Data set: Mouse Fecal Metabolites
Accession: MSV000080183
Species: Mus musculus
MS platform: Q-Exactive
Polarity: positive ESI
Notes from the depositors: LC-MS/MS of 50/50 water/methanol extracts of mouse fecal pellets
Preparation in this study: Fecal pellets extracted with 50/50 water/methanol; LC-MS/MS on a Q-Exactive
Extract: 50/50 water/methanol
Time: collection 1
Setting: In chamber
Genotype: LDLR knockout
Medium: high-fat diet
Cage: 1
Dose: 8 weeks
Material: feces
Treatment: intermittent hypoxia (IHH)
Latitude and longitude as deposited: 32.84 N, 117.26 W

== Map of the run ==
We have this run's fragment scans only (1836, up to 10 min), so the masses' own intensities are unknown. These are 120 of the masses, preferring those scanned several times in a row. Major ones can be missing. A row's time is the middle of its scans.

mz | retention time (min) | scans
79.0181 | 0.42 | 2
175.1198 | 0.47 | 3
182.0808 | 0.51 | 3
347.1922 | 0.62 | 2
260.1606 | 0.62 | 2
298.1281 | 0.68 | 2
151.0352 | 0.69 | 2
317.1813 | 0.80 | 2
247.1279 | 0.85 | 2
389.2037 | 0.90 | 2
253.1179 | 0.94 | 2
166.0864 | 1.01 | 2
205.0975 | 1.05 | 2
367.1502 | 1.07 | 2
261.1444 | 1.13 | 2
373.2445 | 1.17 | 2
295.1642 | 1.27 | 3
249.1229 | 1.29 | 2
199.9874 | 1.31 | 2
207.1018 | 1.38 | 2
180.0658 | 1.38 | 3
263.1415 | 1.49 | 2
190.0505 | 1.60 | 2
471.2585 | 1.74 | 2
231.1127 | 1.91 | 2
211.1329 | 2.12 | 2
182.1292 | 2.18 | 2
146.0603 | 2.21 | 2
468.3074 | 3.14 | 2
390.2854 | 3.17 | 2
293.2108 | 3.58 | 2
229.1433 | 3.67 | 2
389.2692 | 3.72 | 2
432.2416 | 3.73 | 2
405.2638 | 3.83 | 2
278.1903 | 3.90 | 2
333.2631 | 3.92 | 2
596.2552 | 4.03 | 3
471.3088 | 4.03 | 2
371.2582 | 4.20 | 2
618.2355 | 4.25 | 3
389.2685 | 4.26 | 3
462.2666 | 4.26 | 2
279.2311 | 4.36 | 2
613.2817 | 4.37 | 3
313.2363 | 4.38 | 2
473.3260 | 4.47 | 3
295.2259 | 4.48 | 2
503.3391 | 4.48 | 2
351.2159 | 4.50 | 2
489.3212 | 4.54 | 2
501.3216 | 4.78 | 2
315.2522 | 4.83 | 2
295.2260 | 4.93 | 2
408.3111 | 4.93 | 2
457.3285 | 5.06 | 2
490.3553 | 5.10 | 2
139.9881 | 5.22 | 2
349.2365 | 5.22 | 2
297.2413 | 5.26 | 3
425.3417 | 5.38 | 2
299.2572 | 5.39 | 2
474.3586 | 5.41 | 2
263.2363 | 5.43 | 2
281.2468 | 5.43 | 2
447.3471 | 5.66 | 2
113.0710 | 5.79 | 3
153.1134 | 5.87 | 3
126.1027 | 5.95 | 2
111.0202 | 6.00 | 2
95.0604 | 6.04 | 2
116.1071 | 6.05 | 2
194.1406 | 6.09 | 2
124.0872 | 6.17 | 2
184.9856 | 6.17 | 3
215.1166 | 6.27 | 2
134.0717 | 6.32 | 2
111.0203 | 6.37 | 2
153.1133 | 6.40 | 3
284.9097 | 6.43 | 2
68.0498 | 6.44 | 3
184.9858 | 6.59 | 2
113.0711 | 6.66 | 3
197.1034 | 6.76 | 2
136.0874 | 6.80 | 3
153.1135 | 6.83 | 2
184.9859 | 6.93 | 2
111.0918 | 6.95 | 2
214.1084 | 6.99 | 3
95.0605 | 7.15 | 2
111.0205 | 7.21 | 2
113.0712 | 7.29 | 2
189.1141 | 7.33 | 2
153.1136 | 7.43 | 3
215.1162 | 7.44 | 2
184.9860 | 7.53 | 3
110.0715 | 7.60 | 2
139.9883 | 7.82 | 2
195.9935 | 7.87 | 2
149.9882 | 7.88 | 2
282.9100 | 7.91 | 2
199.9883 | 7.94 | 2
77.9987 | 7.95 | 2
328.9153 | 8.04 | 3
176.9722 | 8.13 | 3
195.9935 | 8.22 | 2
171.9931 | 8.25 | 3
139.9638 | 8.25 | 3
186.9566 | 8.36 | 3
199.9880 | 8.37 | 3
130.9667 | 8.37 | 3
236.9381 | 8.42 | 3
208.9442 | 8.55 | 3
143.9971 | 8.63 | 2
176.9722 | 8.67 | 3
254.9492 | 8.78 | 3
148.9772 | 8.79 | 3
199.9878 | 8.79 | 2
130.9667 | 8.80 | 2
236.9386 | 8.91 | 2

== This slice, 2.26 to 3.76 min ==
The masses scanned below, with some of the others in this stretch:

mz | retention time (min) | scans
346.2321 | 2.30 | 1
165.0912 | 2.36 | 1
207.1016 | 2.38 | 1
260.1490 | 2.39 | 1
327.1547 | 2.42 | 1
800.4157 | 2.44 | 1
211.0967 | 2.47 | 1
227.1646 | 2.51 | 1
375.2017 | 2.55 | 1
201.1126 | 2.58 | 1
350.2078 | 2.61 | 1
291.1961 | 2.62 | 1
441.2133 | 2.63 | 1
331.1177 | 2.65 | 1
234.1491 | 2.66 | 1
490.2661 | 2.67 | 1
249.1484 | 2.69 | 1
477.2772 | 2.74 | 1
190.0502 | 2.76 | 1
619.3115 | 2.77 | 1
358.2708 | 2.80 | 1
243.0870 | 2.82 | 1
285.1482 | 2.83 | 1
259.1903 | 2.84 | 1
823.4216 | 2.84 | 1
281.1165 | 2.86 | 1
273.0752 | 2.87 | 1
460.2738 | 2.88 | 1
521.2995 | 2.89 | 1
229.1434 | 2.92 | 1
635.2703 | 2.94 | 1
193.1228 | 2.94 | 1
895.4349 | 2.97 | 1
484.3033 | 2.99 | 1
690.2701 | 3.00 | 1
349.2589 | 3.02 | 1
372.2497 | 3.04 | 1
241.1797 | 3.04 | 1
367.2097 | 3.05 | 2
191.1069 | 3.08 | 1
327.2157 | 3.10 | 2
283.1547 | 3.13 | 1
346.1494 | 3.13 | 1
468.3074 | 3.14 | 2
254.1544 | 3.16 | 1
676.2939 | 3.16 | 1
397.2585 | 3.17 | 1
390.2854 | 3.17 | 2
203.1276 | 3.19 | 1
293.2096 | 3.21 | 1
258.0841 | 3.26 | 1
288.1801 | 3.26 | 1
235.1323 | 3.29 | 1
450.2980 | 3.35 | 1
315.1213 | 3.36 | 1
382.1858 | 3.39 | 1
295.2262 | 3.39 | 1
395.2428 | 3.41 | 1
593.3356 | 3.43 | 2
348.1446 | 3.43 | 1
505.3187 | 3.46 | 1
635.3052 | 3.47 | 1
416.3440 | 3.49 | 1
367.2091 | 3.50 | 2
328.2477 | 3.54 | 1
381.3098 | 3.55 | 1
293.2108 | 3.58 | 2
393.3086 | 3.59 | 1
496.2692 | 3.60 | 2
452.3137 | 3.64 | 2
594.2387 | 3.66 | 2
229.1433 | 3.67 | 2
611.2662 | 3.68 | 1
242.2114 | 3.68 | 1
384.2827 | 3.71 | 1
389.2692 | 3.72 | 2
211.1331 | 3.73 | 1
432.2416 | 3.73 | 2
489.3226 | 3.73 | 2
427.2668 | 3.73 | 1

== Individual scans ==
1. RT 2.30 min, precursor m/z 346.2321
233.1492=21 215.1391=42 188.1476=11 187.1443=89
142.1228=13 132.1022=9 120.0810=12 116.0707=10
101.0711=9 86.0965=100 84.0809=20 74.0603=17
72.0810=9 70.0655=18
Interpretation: Likely formula C16H31N3O5 ([M+H]+, ion C16H32N3O5+). (p = 0.96). Class: Polypeptides.
Structure candidates for C16H31N3O5 [M+H]+, most likely first:
Thr-Ile-Ile, CCC(C)C(NC(=O)C(NC(=O)C(N)C(C)O)C(C)CC)C(=O)O 0.13
Thr-Ile-Leu, CCC(C)C(NC(=O)C(N)C(C)O)C(=O)NC(CC(C)C)C(=O)O 0.07
Thr-Leu-Ile, CCC(C)C(NC(=O)C(CC(C)C)NC(=O)C(N)C(C)O)C(=O)O 0.05
none of these 0.75
Peak formulas, by exact mass:
70.0655 C4H8N+
72.0810 C4H10N+
74.0603 C3H8NO+
84.0809 C5H10N+
86.0965 C5H12N+
101.0711 C4H9N2O+
116.0707 C5H10NO2+
120.0810 C8H10N+
132.1022 C6H14NO2+
142.1228 C8H16NO+
187.1443 C9H19N2O2+ (C7H13NO3 lost)
215.1391 C10H19N2O3+ (C6H13NO2 lost)
233.1492 C10H21N2O4+ (C6H11NO lost)

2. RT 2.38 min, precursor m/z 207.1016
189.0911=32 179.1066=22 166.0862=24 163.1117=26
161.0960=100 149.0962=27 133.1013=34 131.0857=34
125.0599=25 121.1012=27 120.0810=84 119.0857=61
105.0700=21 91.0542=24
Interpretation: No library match. No formula scored well. Neutral losses: H2O to 189.0911, CO2 to 163.1117, CH2O2 to 161.0960, C2H2O3 to 133.1013. Low-mass fragments fit 133.1013 C10H13+, 131.0857 C10H11+, 119.0857 C9H11+, 105.0700 C8H9+.

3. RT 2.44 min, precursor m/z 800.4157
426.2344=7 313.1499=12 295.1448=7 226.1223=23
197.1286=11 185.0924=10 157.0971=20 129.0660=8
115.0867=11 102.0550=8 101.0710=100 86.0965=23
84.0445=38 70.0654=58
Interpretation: Likely formula C34H57N9O13 ([M+H]+, ion C34H58N9O13+). (p = 0.78).
Peak formulas, by exact mass:
70.0654 C4H8N+
84.0445 C4H6NO+
86.0965 C5H12N+
101.0710 C4H9N2O+
102.0550 C4H8NO2+
115.0867 C5H11N2O+
129.0660 C5H9N2O2+
157.0971 C7H13N2O2+
185.0924 C8H13N2O3+
197.1286 C10H17N2O2+
226.1223 C15H16NO+

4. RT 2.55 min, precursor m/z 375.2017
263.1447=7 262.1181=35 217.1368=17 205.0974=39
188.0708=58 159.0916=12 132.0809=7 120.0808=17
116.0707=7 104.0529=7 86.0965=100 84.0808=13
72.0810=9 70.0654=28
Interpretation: Tentatively CCC(C)C(N)C(=O)NCC(=O)NC(Cc1c[nH]c2ccccc12)C(=O)O or a related isomer (C19H26N4O4, [M+H]+). (p = 0.52).
Structure candidates for C19H26N4O4 [M+H]+, most likely first:
CCC(C)C(N)C(=O)NCC(=O)NC(Cc1c[nH]c2ccccc12)C(=O)O 0.28
none of these 0.72
Peak formulas, by exact mass:
70.0654 C4H8N+
72.0810 C4H10N+
84.0808 C5H10N+
86.0965 C5H12N+
116.0707 C5H10NO2+
120.0808 C8H10N+
132.0809 C9H10N+
159.0916 C10H11N2+
188.0708 C11H10NO2+ (C8H17N3O2 lost)
205.0974 C11H13N2O2+ (C8H14N2O2 lost)
262.1181 C13H16N3O3+ (C6H11NO lost)

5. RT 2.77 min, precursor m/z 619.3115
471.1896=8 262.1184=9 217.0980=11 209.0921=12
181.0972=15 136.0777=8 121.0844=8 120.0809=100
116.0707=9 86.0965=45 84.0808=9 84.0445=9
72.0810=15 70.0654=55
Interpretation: Likely formula C29H42N6O9 ([M+H]+, ion C29H43N6O9+). (p = 0.89). Class: Polypeptides.
Peak formulas, by exact mass:
70.0654 C4H8N+
72.0810 C4H10N+
84.0445 C4H6NO+
84.0808 C5H10N+
86.0965 C5H12N+
116.0707 C5H10NO2+
120.0809 C8H10N+
181.0972 C9H13N2O2+
209.0921 C10H13N2O3+
217.0980 C12H13N2O2+
262.1184 C13H16N3O3+

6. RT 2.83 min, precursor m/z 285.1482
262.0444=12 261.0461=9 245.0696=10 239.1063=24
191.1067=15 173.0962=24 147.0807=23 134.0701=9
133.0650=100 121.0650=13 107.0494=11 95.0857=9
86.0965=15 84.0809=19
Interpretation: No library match. No formula scored well. Neutral losses: C2H6O to 239.1063. Low-mass fragments fit 95.0857 C7H11+, 86.0965 C5H12N+, 84.0809 C5H10N+. Often a marker: 86.0965 (leucine or isoleucine immonium), 84.0809 (lysine or pipecolate immonium); isomers are possible.

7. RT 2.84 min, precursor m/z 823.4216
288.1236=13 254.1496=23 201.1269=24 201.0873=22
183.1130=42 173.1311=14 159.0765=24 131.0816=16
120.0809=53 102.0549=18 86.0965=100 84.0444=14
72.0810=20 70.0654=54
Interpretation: Tentative composition C37H59N8O13+. (p = 0.78).
Peak formulas, by exact mass:
70.0654 C4H8N+
72.0810 C4H10N+
84.0444 C4H6NO+
86.0965 C5H12N+
102.0549 C4H8NO2+
120.0809 C8H10N+
131.0816 C5H11N2O2+
159.0765 C6H11N2O3+
173.1311 C13H17+
183.1130 C9H15N2O2+
201.1269 C14H17O+
254.1496 C12H20N3O3+

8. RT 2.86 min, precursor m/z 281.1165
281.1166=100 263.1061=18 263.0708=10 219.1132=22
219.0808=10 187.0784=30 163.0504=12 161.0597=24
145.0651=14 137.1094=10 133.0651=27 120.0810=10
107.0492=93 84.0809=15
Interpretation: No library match. Ranked ion formulas (unconfirmed): C10H21N2O5S+, score 0.15. Neutral losses: H2O to 263.1061. Low-mass fragments fit 120.0810 C8H10N+, 84.0809 C5H10N+. Often a marker: 84.0809 (lysine or pipecolate immonium); isomers are possible.

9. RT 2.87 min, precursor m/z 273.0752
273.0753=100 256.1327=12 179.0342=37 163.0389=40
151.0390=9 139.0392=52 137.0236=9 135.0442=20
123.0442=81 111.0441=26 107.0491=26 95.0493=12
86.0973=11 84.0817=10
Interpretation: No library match. Ranked ion formulas (unconfirmed): C10H14ClN4O3+, score 0.12. Low-mass fragments fit 86.0973 C5H12N+, 84.0817 C5H10N+.

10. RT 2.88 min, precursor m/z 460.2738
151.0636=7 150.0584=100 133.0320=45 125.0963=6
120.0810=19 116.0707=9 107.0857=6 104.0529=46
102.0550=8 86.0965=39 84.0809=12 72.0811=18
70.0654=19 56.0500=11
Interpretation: Tentative composition C23H42NO6S+. (p = 0.76). Class: Carboxylic acids and derivatives.
Peak formulas, by exact mass:
56.0500 C3H6N+
70.0654 C4H8N+
72.0811 C4H10N+
84.0809 C5H10N+
86.0965 C5H12N+
102.0550 C4H8NO2+
104.0529 C4H10NS+
107.0857 C8H11+
116.0707 C5H10NO2+
120.0810 C8H10N+
125.0963 C8H13O+
133.0320 C5H9O2S+
150.0584 C5H12NO2S+

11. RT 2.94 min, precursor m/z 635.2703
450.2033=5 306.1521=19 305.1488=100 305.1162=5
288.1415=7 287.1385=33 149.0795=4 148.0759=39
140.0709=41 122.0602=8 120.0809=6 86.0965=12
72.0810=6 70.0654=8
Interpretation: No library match. No formula scored well. Low-mass fragments fit 120.0809 C8H10N+, 86.0965 C5H12N+, 72.0810 C4H10N+, 70.0654 C4H8N+.

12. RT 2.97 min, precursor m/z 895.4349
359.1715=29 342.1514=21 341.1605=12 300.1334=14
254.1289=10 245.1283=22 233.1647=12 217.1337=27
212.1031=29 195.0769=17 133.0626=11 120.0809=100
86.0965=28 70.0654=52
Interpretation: Likely formula C42H58N10O12 ([M+H]+, ion C42H59N10O12+). (p = 0.79).
Peak formulas, by exact mass:
70.0654 C4H8N+
86.0965 C5H12N+
120.0809 C8H10N+
195.0769 C9H11N2O3+
212.1031 C9H14N3O3+
217.1337 C13H17N2O+
233.1647 C14H21N2O+
254.1289 C15H16N3O+

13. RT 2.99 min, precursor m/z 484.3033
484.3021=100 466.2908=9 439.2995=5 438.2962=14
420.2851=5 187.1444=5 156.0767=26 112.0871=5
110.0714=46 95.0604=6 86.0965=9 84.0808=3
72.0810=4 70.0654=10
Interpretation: Tentative composition C24H42N3O7+. This scan alone may not settle the call. (p = 0.56).
Peak formulas, by exact mass:
70.0654 C4H8N+
72.0810 C4H10N+
84.0808 C5H10N+
86.0965 C5H12N+
95.0604 C5H7N2+
110.0714 C5H8N3+
112.0871 C5H10N3+
156.0767 C6H10N3O2+
187.1444 C9H19N2O2+
420.2851 C23H38N3O4+ (CH2O2 + H2O lost)
438.2962 C23H40N3O5+ (CH2O2 lost)
466.2908 C24H40N3O6+ (H2O lost)
484.3021 C24H42N3O7+ (precursor)

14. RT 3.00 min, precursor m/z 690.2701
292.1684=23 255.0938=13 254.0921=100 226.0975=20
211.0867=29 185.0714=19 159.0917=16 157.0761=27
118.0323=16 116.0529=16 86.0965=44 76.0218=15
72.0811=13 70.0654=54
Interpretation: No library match. No formula scored well. Low-mass fragments fit 86.0965 C5H12N+, 72.0811 C4H10N+, 70.0654 C4H8N+. Often a marker: 86.0965 (leucine or isoleucine immonium), 70.0654 (proline immonium); isomers are possible.

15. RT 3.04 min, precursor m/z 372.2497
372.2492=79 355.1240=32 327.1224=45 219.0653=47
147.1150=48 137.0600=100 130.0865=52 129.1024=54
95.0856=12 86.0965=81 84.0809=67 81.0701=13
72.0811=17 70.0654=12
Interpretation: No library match. No formula scored well. Low-mass fragments fit 95.0856 C7H11+, 86.0965 C5H12N+, 84.0809 C5H10N+, 81.0701 C6H9+, 72.0811 C4H10N+, 70.0654 C4H8N+. Often a marker: 86.0965 (leucine or isoleucine immonium), 84.0809 (lysine or pipecolate immonium); isomers are possible.

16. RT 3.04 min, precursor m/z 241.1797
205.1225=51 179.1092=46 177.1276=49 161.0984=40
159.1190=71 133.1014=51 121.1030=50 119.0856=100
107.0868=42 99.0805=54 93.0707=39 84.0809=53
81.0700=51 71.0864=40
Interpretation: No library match. No formula scored well. Low-mass fragments fit 107.0868 C8H11+, 93.0707 C7H9+, 81.0700 C6H9+, 71.0864 C5H11+.

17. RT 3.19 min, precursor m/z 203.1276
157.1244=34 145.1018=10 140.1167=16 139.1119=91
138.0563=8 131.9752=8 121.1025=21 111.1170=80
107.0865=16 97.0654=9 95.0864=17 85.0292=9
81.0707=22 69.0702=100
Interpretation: Likely formula C10H18O4 ([M+H]+, ion C10H19O4+). (p = 0.95).
Peak formulas, by exact mass:
69.0702 C5H9+ (C5H10O4 lost)
81.0707 C6H9+ (C4H10O4 lost)
85.0292 C4H5O2+ (C6H14O2 lost)
95.0864 C7H11+ (C3H8O4 lost)
97.0654 C6H9O+ (C4H10O3 lost)
107.0865 C8H11+
111.1170 C8H15+ (C2H4O4 lost)
139.1119 C9H15O+ (CH2O2 + H2O lost)

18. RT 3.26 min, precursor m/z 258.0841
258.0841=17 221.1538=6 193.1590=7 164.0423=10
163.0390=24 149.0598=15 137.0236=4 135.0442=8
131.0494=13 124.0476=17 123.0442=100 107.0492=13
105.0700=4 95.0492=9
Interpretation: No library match. No formula scored well.

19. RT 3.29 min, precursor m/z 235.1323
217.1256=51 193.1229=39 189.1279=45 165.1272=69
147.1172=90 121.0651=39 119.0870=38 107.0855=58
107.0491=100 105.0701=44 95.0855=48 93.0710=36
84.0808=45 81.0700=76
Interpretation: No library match. No formula scored well. Neutral losses: C2H2O to 193.1229, CH2O2 to 189.1279. Low-mass fragments fit 147.1172 C11H15+, 105.0701 C8H9+, 93.0710 C7H9+, 84.0808 C5H10N+, 81.0700 C6H9+. Often a marker: 84.0808 (lysine or pipecolate immonium); isomers are possible.

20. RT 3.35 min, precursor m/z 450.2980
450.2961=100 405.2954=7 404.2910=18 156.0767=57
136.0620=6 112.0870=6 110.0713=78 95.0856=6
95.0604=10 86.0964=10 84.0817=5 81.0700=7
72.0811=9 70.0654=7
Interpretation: Tentative composition C24H40N3O5+. (p = 0.58).
Peak formulas, by exact mass:
70.0654 C4H8N+
72.0811 C4H10N+
81.0700 C6H9+
84.0817 C5H10N+
86.0964 C5H12N+
95.0604 C5H7N2+
95.0856 C7H11+
110.0713 C5H8N3+
112.0870 C5H10N3+
136.0620 C4H10NO4+
156.0767 C6H10N3O2+
404.2910 C23H38N3O3+ (CH2O2 lost)
450.2961 C24H40N3O5+ (precursor)

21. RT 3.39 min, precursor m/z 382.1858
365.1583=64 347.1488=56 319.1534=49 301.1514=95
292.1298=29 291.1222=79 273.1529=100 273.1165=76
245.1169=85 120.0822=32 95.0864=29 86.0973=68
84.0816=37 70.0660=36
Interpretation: Composition C19H28NO7+; not identified further. (p = 0.96).
Peak formulas, by exact mass:
95.0864 C7H11+
245.1169 C15H17O3+ (C4H11NO4 lost)
291.1222 C16H19O5+ (C3H9NO2 lost)
319.1534 C18H23O5+ (CH5NO2 lost)
347.1488 C19H23O6+ (H2O + NH3 lost)
365.1583 C19H25O7+ (NH3 lost)

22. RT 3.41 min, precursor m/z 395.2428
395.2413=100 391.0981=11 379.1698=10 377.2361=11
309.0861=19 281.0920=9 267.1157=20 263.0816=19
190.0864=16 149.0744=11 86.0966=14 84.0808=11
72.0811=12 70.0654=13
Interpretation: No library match. No formula scored well. Low-mass fragments fit 86.0966 C5H12N+, 84.0808 C5H10N+, 72.0811 C4H10N+, 70.0654 C4H8N+. Often a marker: 86.0966 (leucine or isoleucine immonium), 84.0808 (lysine or pipecolate immonium), 70.0654 (proline immonium); isomers are possible.

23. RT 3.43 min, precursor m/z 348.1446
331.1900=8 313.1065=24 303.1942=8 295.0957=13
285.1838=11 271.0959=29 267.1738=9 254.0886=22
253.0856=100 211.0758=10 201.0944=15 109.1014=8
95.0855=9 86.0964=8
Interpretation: Likely formula C18H18O6 ([M+NH4]+, ion C18H22NO6+). (p = 0.81).
Peak formulas, by exact mass:
95.0855 C7H11+
109.1014 C8H13+
211.0758 C14H11O2+ (C4H11NO4 lost)
253.0856 C16H13O3+
271.0959 C16H15O4+ (C2H7NO2 lost)
295.0957 C18H15O4+ (2 H2O + NH3 lost)
313.1065 C18H17O5+ (H2O + NH3 lost)

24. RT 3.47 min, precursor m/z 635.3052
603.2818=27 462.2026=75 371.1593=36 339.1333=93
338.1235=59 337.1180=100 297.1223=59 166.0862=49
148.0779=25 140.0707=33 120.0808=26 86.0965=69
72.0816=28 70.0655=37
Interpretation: Likely formula C34H42N4O8 ([M+H]+, ion C34H43N4O8+). (p = 0.90).
Structure candidates for C34H42N4O8 [M+H]+, most likely first:
CCC1=C(C)C(Cc2[nH]c(C3c4[nH]c(CC5NC(=O)C(C)=C5CCO)c(C)c4C(=O)C3C(=O)OC)c(CCC(=O)O)c2C)NC1=O (in silico) 0.12
none of these 0.88
Peak formulas, by exact mass:
70.0655 C4H8N+
72.0816 C4H10N+
86.0965 C5H12N+
120.0808 C8H10N+
140.0707 C7H10NO2+
166.0862 C9H12NO2+
337.1180 C19H17N2O4+
338.1235 C16H20NO7+
603.2818 C33H39N4O7+ (CH4O lost)

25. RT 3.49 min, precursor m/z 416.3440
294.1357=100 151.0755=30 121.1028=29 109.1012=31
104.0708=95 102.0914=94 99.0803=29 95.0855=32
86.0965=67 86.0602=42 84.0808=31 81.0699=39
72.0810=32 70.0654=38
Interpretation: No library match. No formula scored well. Low-mass fragments fit 104.0708 C4H10NO2+, 86.0965 C5H12N+, 86.0602 C4H8NO+, 84.0808 C5H10N+, 81.0699 C6H9+, 72.0810 C4H10N+, 70.0654 C4H8N+. Often a marker: 86.0965 (leucine or isoleucine immonium), 84.0808 (lysine or pipecolate immonium), 70.0654 (proline immonium); isomers are possible.

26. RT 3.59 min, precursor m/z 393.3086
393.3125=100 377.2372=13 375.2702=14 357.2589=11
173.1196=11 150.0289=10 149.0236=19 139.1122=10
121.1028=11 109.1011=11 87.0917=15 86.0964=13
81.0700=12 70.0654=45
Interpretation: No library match. No formula scored well. Low-mass fragments fit 87.0917 C4H11N2+, 86.0964 C5H12N+, 81.0700 C6H9+, 70.0654 C4H8N+. Often a marker: 86.0964 (leucine or isoleucine immonium), 70.0654 (proline immonium); isomers are possible.

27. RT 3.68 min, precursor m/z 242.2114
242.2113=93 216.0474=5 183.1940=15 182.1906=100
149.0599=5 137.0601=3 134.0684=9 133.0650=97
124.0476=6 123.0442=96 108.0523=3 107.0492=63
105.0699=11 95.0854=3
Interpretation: Likely formula C14H27NO2 ([M+H]+, ion C14H28NO2+).

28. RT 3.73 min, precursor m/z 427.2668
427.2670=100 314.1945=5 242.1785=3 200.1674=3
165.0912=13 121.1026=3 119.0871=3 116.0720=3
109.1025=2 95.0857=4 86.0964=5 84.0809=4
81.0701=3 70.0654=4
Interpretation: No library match. No formula scored well. Low-mass fragments fit 116.0720 C5H10NO2+, 109.1025 C8H13+, 95.0857 C7H11+, 86.0964 C5H12N+, 84.0809 C5H10N+, 81.0701 C6H9+, 70.0654 C4H8N+. Often a marker: 86.0964 (leucine or isoleucine immonium), 84.0809 (lysine or pipecolate immonium), 70.0654 (proline immonium); isomers are possible.

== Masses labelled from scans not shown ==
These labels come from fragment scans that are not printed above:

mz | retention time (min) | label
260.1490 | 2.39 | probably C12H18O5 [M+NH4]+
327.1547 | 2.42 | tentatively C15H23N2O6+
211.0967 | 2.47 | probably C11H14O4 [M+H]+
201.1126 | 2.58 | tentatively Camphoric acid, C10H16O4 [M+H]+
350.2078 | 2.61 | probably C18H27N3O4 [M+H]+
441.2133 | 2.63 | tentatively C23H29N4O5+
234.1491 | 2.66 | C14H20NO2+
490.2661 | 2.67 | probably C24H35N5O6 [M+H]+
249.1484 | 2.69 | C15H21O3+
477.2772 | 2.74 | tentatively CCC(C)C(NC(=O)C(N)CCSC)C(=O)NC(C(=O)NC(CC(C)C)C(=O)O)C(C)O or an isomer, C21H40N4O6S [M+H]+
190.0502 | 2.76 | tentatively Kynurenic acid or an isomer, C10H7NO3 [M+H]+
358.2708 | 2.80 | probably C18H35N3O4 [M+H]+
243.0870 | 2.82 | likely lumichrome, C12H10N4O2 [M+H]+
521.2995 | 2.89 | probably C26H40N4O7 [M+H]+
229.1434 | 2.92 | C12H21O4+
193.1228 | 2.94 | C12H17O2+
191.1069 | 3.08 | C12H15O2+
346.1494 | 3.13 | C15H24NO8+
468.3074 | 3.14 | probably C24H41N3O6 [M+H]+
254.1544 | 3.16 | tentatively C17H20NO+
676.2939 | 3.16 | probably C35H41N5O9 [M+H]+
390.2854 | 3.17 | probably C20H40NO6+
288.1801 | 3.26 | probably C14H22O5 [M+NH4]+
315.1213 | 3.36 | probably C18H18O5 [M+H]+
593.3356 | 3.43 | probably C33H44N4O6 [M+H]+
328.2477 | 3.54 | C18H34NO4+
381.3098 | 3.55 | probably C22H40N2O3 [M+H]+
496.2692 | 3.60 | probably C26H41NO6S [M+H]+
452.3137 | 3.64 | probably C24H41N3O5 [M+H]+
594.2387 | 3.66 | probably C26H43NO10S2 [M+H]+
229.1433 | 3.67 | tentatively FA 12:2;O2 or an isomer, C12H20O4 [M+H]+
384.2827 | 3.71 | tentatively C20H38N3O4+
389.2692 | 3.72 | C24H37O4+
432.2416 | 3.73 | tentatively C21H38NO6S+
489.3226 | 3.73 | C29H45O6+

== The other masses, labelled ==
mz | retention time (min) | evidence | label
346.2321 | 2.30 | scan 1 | probably C16H31N3O5 [M+H]+
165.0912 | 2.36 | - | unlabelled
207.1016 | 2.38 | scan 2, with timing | probably [M+H-2H2O]+ of the molecule that gives 260.1490 (C12H18O5)
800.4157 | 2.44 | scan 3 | probably C34H57N9O13 [M+H]+
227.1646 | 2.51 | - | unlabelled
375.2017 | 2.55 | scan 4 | tentatively CCC(C)C(N)C(=O)NCC(=O)NC(Cc1c[nH]c2ccccc12)C(=O)O or an isomer, C19H26N4O4 [M+H]+
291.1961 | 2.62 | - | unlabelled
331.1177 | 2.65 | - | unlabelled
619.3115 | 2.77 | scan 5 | probably C29H42N6O9 [M+H]+
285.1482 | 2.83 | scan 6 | unlabelled
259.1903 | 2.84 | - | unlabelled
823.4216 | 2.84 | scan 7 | tentatively C37H59N8O13+
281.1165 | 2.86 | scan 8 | unlabelled
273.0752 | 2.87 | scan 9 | unlabelled
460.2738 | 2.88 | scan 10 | tentatively C23H42NO6S+
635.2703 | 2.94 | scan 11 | unlabelled
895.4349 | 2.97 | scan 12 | probably C42H58N10O12 [M+H]+
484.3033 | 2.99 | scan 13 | tentatively C24H42N3O7+
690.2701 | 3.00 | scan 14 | unlabelled
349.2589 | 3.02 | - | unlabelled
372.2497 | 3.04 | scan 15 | unlabelled
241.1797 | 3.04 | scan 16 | unlabelled
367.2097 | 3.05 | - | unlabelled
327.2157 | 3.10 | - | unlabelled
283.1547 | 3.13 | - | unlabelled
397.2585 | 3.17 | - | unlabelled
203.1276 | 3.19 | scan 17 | probably C10H18O4 [M+H]+
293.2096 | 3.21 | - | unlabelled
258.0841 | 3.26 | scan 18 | unlabelled
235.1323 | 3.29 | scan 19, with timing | probably [M+H-2H2O]+ of the molecule that gives 288.1801 (C14H22O5)
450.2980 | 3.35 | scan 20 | tentatively C24H40N3O5+
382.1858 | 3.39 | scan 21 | C19H28NO7+
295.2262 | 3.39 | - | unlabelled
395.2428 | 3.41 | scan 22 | unlabelled
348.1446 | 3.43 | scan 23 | probably C18H18O6 [M+NH4]+
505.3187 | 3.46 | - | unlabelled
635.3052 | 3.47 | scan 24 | probably C34H42N4O8 [M+H]+
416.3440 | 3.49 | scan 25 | unlabelled
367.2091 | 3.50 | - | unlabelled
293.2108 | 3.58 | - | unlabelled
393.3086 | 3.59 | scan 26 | unlabelled
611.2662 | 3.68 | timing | probably [M+NH4]+ of the molecule that gives 594.2387 (C26H43NO10S2)
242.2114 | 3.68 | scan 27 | probably C14H27NO2 [M+H]+
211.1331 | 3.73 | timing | probably [M+H-H2O]+ of the molecule that gives 229.1433 (tentatively FA 12:2;O2 or an isomer)
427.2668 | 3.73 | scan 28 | unlabelled

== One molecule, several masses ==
- At 2.39 min, 2 masses probably come from one molecule, C12H18O5: 260.1490 [M+NH4]+ and 207.1016 [M+H-2H2O]+.
- At 3.26 min, 2 masses probably come from one molecule, C14H22O5: 288.1801 [M+NH4]+ and 235.1323 [M+H-2H2O]+.
- At 3.66 min, 2 masses probably come from one molecule, C26H43NO10S2: 594.2387 [M+H]+ and 611.2662 [M+NH4]+.
- At 3.67 min, 2 masses probably come from one molecule, tentatively FA 12:2;O2 or an isomer (C12H20O4): 229.1433 [M+H]+ and 211.1331 [M+H-H2O]+.